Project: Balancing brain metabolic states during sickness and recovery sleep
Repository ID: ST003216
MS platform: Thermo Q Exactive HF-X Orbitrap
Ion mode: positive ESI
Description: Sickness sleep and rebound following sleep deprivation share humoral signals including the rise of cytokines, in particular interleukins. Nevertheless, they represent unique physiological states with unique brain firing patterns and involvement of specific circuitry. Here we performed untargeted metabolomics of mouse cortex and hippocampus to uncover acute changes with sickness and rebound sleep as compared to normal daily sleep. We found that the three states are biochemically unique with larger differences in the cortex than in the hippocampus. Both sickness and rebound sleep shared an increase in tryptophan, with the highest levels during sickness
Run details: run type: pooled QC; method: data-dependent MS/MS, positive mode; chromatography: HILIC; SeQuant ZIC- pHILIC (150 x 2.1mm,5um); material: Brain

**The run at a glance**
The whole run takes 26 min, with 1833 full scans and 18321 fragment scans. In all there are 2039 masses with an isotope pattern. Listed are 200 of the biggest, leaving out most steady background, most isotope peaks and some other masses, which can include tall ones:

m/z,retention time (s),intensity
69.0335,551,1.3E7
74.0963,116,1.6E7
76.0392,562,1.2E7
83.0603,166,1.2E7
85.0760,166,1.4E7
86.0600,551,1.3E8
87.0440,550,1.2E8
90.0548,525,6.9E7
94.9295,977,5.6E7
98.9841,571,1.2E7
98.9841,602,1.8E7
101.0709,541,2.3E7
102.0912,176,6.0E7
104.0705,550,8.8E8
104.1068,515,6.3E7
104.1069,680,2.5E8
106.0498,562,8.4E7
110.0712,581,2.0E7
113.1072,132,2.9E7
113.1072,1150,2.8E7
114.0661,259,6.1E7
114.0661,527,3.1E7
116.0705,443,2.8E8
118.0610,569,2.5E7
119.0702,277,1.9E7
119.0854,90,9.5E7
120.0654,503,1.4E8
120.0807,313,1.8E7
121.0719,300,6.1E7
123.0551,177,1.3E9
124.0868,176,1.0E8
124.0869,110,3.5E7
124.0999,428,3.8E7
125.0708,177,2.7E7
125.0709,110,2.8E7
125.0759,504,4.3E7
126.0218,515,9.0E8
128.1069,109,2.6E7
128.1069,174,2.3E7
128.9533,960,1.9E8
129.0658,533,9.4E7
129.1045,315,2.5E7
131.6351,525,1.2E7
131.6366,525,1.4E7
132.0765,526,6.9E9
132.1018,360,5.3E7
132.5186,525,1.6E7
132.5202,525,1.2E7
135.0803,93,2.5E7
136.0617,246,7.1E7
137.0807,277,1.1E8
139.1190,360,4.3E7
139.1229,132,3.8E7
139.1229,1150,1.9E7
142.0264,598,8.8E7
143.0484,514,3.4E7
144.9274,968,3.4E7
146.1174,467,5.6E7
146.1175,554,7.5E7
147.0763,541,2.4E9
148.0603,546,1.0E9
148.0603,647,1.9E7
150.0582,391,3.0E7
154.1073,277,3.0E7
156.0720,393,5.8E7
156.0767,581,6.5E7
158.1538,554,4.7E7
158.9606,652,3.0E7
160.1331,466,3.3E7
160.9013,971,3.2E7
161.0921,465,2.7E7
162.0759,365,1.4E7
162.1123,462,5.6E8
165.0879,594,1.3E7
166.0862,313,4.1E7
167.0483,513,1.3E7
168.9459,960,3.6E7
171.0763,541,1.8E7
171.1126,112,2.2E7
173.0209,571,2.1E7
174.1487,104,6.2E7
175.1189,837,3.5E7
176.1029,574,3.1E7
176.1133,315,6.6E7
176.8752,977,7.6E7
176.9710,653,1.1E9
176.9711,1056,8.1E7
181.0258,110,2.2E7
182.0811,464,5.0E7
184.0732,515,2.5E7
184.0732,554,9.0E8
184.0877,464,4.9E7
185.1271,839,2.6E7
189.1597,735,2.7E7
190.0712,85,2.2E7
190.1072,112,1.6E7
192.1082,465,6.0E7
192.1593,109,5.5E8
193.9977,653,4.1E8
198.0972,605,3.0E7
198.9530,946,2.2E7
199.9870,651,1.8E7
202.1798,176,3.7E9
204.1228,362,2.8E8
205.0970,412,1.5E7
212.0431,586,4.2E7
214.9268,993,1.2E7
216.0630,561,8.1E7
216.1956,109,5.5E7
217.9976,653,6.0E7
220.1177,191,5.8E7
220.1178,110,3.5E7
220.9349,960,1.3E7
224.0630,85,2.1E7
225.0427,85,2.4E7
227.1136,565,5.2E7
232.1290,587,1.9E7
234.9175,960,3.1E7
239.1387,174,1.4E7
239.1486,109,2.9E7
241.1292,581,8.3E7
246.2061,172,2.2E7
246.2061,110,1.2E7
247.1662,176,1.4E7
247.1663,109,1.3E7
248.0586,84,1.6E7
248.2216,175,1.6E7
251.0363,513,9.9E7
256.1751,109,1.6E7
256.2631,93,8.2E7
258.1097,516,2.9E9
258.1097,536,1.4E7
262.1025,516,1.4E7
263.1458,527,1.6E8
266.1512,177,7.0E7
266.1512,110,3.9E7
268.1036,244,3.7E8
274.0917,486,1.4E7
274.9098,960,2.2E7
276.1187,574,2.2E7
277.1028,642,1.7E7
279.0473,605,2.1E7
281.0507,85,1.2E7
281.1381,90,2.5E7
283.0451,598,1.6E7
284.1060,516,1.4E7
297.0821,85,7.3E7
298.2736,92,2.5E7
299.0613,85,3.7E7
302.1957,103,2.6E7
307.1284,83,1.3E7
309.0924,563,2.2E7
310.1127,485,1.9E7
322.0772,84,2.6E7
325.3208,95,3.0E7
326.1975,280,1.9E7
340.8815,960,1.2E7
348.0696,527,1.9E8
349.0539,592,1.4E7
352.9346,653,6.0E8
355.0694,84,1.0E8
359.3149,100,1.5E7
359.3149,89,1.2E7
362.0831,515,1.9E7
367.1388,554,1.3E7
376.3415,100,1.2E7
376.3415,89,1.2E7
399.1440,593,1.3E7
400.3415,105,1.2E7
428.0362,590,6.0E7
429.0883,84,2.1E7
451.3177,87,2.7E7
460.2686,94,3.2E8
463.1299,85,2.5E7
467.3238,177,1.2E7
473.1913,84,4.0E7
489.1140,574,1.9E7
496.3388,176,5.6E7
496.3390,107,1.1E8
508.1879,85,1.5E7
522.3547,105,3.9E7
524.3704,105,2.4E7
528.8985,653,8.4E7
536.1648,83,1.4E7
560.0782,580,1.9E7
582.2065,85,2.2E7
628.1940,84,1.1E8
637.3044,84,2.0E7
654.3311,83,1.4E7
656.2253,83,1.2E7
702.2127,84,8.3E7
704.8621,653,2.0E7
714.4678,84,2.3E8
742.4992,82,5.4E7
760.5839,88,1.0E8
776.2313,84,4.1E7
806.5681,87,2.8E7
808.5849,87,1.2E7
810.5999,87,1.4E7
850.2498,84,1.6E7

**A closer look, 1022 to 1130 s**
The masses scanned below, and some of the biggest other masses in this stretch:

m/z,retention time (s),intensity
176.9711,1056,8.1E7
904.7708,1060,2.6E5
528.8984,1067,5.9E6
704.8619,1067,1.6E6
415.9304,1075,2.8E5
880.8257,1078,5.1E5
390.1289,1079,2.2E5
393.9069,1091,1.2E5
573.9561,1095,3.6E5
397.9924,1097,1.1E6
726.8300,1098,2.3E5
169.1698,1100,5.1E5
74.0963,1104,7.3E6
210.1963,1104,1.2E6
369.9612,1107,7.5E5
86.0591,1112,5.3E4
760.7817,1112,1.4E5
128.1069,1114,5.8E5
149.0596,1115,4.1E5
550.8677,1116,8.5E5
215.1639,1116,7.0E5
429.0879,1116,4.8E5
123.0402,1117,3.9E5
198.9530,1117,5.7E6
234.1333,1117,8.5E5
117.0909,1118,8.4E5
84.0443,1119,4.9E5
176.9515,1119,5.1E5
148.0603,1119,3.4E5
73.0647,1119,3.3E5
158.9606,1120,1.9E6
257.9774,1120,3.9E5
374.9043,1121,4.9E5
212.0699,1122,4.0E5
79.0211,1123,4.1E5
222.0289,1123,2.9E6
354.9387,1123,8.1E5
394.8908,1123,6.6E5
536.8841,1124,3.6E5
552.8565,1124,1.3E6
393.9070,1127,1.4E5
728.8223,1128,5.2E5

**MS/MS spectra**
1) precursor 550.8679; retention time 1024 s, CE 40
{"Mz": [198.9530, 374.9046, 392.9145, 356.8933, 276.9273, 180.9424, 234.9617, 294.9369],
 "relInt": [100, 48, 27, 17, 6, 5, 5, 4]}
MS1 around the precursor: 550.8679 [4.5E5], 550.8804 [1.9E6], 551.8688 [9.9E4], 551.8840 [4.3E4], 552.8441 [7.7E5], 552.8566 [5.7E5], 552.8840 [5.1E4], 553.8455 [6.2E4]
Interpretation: Reads as inorganic or metal-containing ion. The spectrum may be mixed.

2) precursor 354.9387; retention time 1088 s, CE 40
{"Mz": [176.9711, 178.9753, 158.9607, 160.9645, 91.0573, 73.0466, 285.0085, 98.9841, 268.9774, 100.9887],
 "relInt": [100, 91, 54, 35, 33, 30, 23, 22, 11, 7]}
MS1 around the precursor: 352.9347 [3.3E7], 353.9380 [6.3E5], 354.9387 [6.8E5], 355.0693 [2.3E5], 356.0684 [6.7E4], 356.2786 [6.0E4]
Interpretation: Reads as inorganic or metal-containing ion.

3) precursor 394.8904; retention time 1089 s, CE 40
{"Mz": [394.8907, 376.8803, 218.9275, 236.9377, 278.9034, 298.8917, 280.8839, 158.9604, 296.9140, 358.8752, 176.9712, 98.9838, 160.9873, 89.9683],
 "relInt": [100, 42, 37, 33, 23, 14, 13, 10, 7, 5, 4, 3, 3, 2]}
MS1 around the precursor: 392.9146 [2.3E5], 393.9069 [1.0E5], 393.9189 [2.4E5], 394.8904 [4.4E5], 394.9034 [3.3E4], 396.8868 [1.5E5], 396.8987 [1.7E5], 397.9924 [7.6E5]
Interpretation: Reads as inorganic or metal-containing ion.

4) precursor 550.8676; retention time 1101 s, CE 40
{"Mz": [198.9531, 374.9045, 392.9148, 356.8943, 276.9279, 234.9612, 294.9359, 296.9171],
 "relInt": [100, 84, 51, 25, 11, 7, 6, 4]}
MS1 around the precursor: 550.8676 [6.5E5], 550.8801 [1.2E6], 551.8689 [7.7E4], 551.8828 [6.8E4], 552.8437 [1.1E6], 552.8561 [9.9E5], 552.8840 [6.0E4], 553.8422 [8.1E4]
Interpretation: Reads as inorganic or metal-containing ion. The spectrum may be mixed.

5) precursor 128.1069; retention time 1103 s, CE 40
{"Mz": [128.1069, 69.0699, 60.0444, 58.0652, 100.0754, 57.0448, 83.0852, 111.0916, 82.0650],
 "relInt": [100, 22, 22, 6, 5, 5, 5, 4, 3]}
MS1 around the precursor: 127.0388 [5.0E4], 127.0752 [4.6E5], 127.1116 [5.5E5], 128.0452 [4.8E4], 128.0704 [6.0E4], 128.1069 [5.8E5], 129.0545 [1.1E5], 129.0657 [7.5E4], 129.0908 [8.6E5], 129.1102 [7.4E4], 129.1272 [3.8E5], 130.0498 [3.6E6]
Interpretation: Composition C7H14NO+; not identified further.
Candidates for C7H13NO [M+H]+, with the chance of each:
17% N-cyclopentylacetamide, CC(=O)NC1CCCC1
4% 2,4,4-trimethyl-5,6-dihydro-1,3-oxazine, CC1=NC(C)(C)CCO1
79% none of these
Annotated peaks:
58.0652 C3H8N+
60.0444 C2H6NO+
69.0699 C5H9+
82.0650 C5H8N+
83.0852 C6H11+
100.0754 C5H10NO+
128.1069 precursor

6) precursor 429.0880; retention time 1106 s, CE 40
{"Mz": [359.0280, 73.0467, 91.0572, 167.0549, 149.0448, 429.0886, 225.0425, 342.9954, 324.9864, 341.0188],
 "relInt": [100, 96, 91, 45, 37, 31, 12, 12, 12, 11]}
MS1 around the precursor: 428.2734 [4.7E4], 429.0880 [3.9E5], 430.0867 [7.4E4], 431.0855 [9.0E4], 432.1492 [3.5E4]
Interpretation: Reads as siloxane background ion.

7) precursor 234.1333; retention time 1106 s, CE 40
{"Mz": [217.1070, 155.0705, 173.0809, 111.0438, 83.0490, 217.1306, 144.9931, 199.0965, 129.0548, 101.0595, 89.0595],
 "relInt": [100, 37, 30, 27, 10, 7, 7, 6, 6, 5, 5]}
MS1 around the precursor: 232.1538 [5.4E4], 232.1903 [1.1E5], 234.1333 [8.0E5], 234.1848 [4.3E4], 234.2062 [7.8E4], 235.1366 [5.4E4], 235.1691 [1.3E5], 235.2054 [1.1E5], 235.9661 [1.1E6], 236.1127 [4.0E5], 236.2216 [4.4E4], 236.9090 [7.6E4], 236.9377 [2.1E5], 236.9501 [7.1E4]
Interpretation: Composition C10H20NO5+; not identified further.
Annotated peaks:
83.0490 C5H7O+
89.0595 C4H9O2+
101.0595 C5H9O2+
111.0438 C6H7O2+
129.0548 C6H9O3+
155.0705 C8H11O3+
173.0809 C8H13O4+
199.0965 C10H15O4+
217.1070 C10H17O5+

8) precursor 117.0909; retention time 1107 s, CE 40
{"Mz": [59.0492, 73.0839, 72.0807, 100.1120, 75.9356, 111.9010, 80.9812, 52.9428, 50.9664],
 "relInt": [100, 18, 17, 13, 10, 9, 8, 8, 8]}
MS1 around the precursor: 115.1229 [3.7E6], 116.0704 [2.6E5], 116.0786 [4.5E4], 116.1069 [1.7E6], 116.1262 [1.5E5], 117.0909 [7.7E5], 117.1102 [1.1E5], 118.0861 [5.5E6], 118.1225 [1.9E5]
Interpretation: Composition C6H13O2+; not identified further.
Annotated peaks:
59.0492 C3H7O+

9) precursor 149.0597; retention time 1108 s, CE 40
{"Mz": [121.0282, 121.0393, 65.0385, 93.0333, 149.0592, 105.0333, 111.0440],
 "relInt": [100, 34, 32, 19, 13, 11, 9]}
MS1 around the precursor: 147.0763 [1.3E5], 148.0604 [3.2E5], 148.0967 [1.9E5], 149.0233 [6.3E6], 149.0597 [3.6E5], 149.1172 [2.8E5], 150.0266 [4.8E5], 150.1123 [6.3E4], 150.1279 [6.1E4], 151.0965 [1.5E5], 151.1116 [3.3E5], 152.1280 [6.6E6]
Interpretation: Composition C9H9O2+; not identified further.
Candidates for C9H10O3 [M+H-H2O]+, with the chance of each:
20% Ethyl salicylate, CCOC(=O)c1ccccc1O
3% 2-Ethoxybenzoic acid, CCOc1ccccc1C(=O)O
77% none of these
Annotated peaks:
65.0385 C5H5+
93.0333 C6H5O+
105.0333 C7H5O+
111.0440 C6H7O2+
121.0282 C7H5O2+
149.0592 precursor

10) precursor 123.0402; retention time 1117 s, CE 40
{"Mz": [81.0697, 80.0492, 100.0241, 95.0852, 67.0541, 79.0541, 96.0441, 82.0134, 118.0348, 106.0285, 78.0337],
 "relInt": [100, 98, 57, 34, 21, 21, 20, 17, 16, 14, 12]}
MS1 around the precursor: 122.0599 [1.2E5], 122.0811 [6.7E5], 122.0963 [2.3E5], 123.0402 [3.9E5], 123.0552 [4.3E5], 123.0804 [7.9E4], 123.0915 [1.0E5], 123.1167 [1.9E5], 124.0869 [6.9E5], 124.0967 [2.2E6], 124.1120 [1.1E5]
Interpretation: By mass alone: 67.0541 C5H7+. The spectrum may be mixed.

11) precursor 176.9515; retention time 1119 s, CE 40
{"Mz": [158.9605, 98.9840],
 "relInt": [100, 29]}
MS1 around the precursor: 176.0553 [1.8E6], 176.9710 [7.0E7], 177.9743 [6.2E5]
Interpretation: Reads as inorganic or metal-containing ion. The spectrum may be mixed.

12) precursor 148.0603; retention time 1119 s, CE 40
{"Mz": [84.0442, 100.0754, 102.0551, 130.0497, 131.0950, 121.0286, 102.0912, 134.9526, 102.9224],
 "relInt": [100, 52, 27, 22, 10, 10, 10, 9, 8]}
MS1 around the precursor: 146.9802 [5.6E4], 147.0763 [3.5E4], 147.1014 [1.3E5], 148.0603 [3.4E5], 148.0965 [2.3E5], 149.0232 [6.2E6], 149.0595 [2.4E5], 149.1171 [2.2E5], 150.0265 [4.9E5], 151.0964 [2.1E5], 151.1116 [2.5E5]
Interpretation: [M+H]+ of C5H9NO4; probably glutamic acid, NC(CCC(=O)O)C(=O)O or a near isomer.
Candidates for C5H9NO4 [M+H]+, with the chance of each:
43% glutamic acid, NC(CCC(=O)O)C(=O)O
57% none of these
Annotated peaks:
84.0442 C4H6NO+
102.0551 C4H8NO2+
130.0497 C5H8NO3+

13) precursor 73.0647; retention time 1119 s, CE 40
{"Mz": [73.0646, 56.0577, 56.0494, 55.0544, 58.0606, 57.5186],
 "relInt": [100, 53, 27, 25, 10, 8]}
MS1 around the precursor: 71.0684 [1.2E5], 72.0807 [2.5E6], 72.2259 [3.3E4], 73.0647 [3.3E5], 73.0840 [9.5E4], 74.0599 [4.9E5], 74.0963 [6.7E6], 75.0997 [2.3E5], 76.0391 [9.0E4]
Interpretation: Likely formula C4H8O ([M+H]+, ion C4H9O+).

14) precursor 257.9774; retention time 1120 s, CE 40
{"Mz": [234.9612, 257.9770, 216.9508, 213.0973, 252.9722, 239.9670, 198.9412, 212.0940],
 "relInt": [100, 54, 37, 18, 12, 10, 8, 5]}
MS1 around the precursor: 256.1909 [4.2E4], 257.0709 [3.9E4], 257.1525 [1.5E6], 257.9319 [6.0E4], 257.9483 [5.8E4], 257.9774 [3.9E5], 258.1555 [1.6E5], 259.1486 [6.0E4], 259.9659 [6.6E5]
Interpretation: Reads as inorganic or metal-containing ion.

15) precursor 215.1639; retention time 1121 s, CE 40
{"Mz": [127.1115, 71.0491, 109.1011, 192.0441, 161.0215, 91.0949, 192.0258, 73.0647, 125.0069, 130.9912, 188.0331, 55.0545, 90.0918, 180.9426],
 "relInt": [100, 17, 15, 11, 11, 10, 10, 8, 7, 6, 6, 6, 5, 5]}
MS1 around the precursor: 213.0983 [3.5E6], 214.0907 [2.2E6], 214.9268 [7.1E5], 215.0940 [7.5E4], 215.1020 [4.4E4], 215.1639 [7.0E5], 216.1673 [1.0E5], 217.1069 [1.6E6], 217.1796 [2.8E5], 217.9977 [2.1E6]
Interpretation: Likely formula C12H22O3 ([M+H]+, ion C12H23O3+). A better scan would help confirm this. The spectrum may be mixed.
Annotated peaks:
55.0545 C4H7+
71.0491 C4H7O+
73.0647 C4H9O+
109.1011 C8H13+
127.1115 C8H15O+

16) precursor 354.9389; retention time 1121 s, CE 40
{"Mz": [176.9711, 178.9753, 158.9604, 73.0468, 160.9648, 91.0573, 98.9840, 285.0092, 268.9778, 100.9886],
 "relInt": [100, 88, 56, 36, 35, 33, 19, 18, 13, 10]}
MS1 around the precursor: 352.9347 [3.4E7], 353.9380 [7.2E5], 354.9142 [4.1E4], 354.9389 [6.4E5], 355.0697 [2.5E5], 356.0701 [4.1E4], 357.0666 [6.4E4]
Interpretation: Reads as inorganic or metal-containing ion.

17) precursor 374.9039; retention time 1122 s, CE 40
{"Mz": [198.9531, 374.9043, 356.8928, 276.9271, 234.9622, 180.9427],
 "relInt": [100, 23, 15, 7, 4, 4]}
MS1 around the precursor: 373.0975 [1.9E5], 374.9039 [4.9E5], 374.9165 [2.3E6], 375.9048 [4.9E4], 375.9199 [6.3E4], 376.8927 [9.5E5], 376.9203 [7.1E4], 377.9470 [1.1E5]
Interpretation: Reads as inorganic or metal-containing ion. The spectrum may be mixed.

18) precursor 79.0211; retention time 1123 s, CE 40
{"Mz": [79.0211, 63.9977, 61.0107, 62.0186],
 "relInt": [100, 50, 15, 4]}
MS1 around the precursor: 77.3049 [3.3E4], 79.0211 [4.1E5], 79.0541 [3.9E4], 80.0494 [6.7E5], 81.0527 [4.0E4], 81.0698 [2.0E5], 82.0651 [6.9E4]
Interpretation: Tentatively Dimethyl sulfoxide, C[S+](C)[O-] (C2H6OS, [M+H]+).
Candidates for C2H6OS [M+H]+, with the chance of each:
65% Dimethyl sulfoxide, C[S+](C)[O-]
35% none of these
Annotated peaks:
61.0107 C2H5S+
79.0211 precursor

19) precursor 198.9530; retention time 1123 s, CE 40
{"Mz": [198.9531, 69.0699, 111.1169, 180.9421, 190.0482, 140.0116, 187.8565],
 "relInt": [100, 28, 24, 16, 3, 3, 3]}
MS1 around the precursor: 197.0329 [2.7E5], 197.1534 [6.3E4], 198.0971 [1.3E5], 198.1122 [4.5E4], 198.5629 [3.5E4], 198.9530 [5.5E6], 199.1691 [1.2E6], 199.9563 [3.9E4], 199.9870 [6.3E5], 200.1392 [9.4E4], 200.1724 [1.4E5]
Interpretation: Composition CH6NaO6P2+; not identified further.

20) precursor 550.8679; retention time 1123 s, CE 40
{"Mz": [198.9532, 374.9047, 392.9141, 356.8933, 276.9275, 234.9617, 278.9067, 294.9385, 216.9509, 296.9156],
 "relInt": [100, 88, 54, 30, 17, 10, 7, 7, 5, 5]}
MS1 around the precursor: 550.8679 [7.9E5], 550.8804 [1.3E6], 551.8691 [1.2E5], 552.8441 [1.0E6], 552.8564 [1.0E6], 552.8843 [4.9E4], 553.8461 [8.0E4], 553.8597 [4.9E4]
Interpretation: Reads as inorganic or metal-containing ion. The spectrum may be mixed.

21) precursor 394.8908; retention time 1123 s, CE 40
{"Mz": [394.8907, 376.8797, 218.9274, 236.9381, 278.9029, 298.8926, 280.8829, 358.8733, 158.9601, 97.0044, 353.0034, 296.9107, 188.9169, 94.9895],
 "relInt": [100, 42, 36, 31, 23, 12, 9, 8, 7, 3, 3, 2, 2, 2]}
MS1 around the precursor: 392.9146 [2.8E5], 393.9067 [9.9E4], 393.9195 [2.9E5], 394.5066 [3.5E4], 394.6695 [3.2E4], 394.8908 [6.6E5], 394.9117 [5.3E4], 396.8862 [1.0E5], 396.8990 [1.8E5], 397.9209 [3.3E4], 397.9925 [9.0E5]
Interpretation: Reads as inorganic or metal-containing ion.

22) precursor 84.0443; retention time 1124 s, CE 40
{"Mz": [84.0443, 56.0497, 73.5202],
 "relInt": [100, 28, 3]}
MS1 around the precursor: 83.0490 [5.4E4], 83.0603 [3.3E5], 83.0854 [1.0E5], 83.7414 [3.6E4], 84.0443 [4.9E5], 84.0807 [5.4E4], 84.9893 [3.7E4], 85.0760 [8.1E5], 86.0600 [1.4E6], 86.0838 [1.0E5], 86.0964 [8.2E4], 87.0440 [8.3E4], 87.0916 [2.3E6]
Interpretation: Likely formula C4H5NO ([M+H]+, ion C4H6NO+). A better scan would help confirm this.
Annotated peaks:
56.0497 C3H6N+
84.0443 precursor

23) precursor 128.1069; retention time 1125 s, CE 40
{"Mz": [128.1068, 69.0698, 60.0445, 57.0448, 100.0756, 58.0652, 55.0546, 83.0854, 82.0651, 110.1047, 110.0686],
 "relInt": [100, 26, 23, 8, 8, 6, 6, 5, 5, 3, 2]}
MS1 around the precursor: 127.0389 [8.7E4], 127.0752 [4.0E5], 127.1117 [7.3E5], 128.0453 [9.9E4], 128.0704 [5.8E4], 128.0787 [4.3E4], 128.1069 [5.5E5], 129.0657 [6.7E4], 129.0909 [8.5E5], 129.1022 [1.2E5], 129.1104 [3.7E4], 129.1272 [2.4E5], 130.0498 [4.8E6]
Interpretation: Composition C7H14NO+; not identified further.
Candidates for C7H13NO [M+H]+, with the chance of each:
17% N-cyclopentylacetamide, CC(=O)NC1CCCC1
4% 2,4,4-trimethyl-5,6-dihydro-1,3-oxazine, CC1=NC(C)(C)CCO1
79% none of these
Annotated peaks:
55.0546 C4H7+
58.0652 C3H8N+
60.0445 C2H6NO+
69.0698 C5H9+
82.0651 C5H8N+
83.0854 C6H11+
100.0756 C5H10NO+
128.1068 precursor

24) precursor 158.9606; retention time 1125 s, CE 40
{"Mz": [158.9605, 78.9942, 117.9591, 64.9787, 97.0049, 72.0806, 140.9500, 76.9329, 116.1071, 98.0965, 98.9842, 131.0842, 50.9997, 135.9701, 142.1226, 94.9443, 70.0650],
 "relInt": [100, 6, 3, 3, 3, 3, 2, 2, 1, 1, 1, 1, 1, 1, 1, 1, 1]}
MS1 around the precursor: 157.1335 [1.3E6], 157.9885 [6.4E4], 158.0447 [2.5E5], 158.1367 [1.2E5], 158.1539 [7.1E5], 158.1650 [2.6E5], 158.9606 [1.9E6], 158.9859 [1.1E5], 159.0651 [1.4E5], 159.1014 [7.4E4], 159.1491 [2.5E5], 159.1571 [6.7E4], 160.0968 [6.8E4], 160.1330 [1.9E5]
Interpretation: Composition CH5O5P2+; not identified further. This ion alone may not settle the call.

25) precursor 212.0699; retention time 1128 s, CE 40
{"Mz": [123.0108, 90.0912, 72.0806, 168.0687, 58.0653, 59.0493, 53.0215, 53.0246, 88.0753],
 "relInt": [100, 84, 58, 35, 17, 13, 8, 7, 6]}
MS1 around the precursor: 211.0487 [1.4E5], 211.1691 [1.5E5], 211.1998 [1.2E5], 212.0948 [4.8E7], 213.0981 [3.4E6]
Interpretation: By mass alone: 90.0912 C4H12NO+, 88.0753 C4H10NO+, 72.0806 C4H10N+, 59.0493 C3H7O+, 58.0653 C3H8N+. The spectrum may be mixed.

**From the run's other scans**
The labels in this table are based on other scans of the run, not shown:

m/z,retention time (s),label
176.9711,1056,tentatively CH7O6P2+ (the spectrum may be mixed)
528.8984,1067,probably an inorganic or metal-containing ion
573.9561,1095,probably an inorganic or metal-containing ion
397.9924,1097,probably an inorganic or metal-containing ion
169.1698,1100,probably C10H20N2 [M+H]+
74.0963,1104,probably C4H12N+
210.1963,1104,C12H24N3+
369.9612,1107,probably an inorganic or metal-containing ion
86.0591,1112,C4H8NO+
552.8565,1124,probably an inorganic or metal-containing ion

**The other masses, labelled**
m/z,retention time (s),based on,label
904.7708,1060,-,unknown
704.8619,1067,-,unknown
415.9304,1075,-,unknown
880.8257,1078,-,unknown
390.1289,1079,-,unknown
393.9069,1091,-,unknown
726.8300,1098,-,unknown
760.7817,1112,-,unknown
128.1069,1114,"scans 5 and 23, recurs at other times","C7H14NO+ (perhaps background, or a peak's tail)"
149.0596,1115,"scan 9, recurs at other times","C9H9O2+ (perhaps background, or a peak's tail)"
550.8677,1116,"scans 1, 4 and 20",probably an inorganic or metal-containing ion
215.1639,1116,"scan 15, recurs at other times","probably C12H22O3 [M+H]+ (the spectrum may be mixed) (perhaps background, or a peak's tail)"
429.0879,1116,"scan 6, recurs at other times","probably a siloxane background ion (perhaps background, or a peak's tail)"
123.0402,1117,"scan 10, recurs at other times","unknown (perhaps background, or a peak's tail)"
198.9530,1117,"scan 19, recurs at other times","probably CH6NaO6P2+ (perhaps background, or a peak's tail)"
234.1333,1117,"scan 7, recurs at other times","C10H20NO5+ (perhaps background, or a peak's tail)"
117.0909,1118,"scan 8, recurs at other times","C6H13O2+ (perhaps background, or a peak's tail)"
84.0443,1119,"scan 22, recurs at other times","probably C4H5NO [M+H]+ (perhaps background, or a peak's tail)"
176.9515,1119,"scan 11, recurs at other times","probably an inorganic or metal-containing ion (perhaps background, or a peak's tail)"
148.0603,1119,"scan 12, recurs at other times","likely glutamic acid or an isomer, C5H9NO4 [M+H]+ (perhaps background, or a peak's tail)"
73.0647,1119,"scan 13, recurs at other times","probably C4H8O [M+H]+ (perhaps background, or a peak's tail)"
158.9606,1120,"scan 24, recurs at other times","probably CH5O5P2+ (perhaps background, or a peak's tail)"
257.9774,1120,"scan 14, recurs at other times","probably an inorganic or metal-containing ion (perhaps background, or a peak's tail)"
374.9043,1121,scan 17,probably an inorganic or metal-containing ion
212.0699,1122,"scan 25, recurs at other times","unknown (perhaps background, or a peak's tail)"
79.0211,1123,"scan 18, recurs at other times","tentatively Dimethyl sulfoxide, C2H6OS [M+H]+, usually a lab contaminant (perhaps background, or a peak's tail)"
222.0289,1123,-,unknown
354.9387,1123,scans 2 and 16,probably an inorganic or metal-containing ion
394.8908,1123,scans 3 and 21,probably an inorganic or metal-containing ion
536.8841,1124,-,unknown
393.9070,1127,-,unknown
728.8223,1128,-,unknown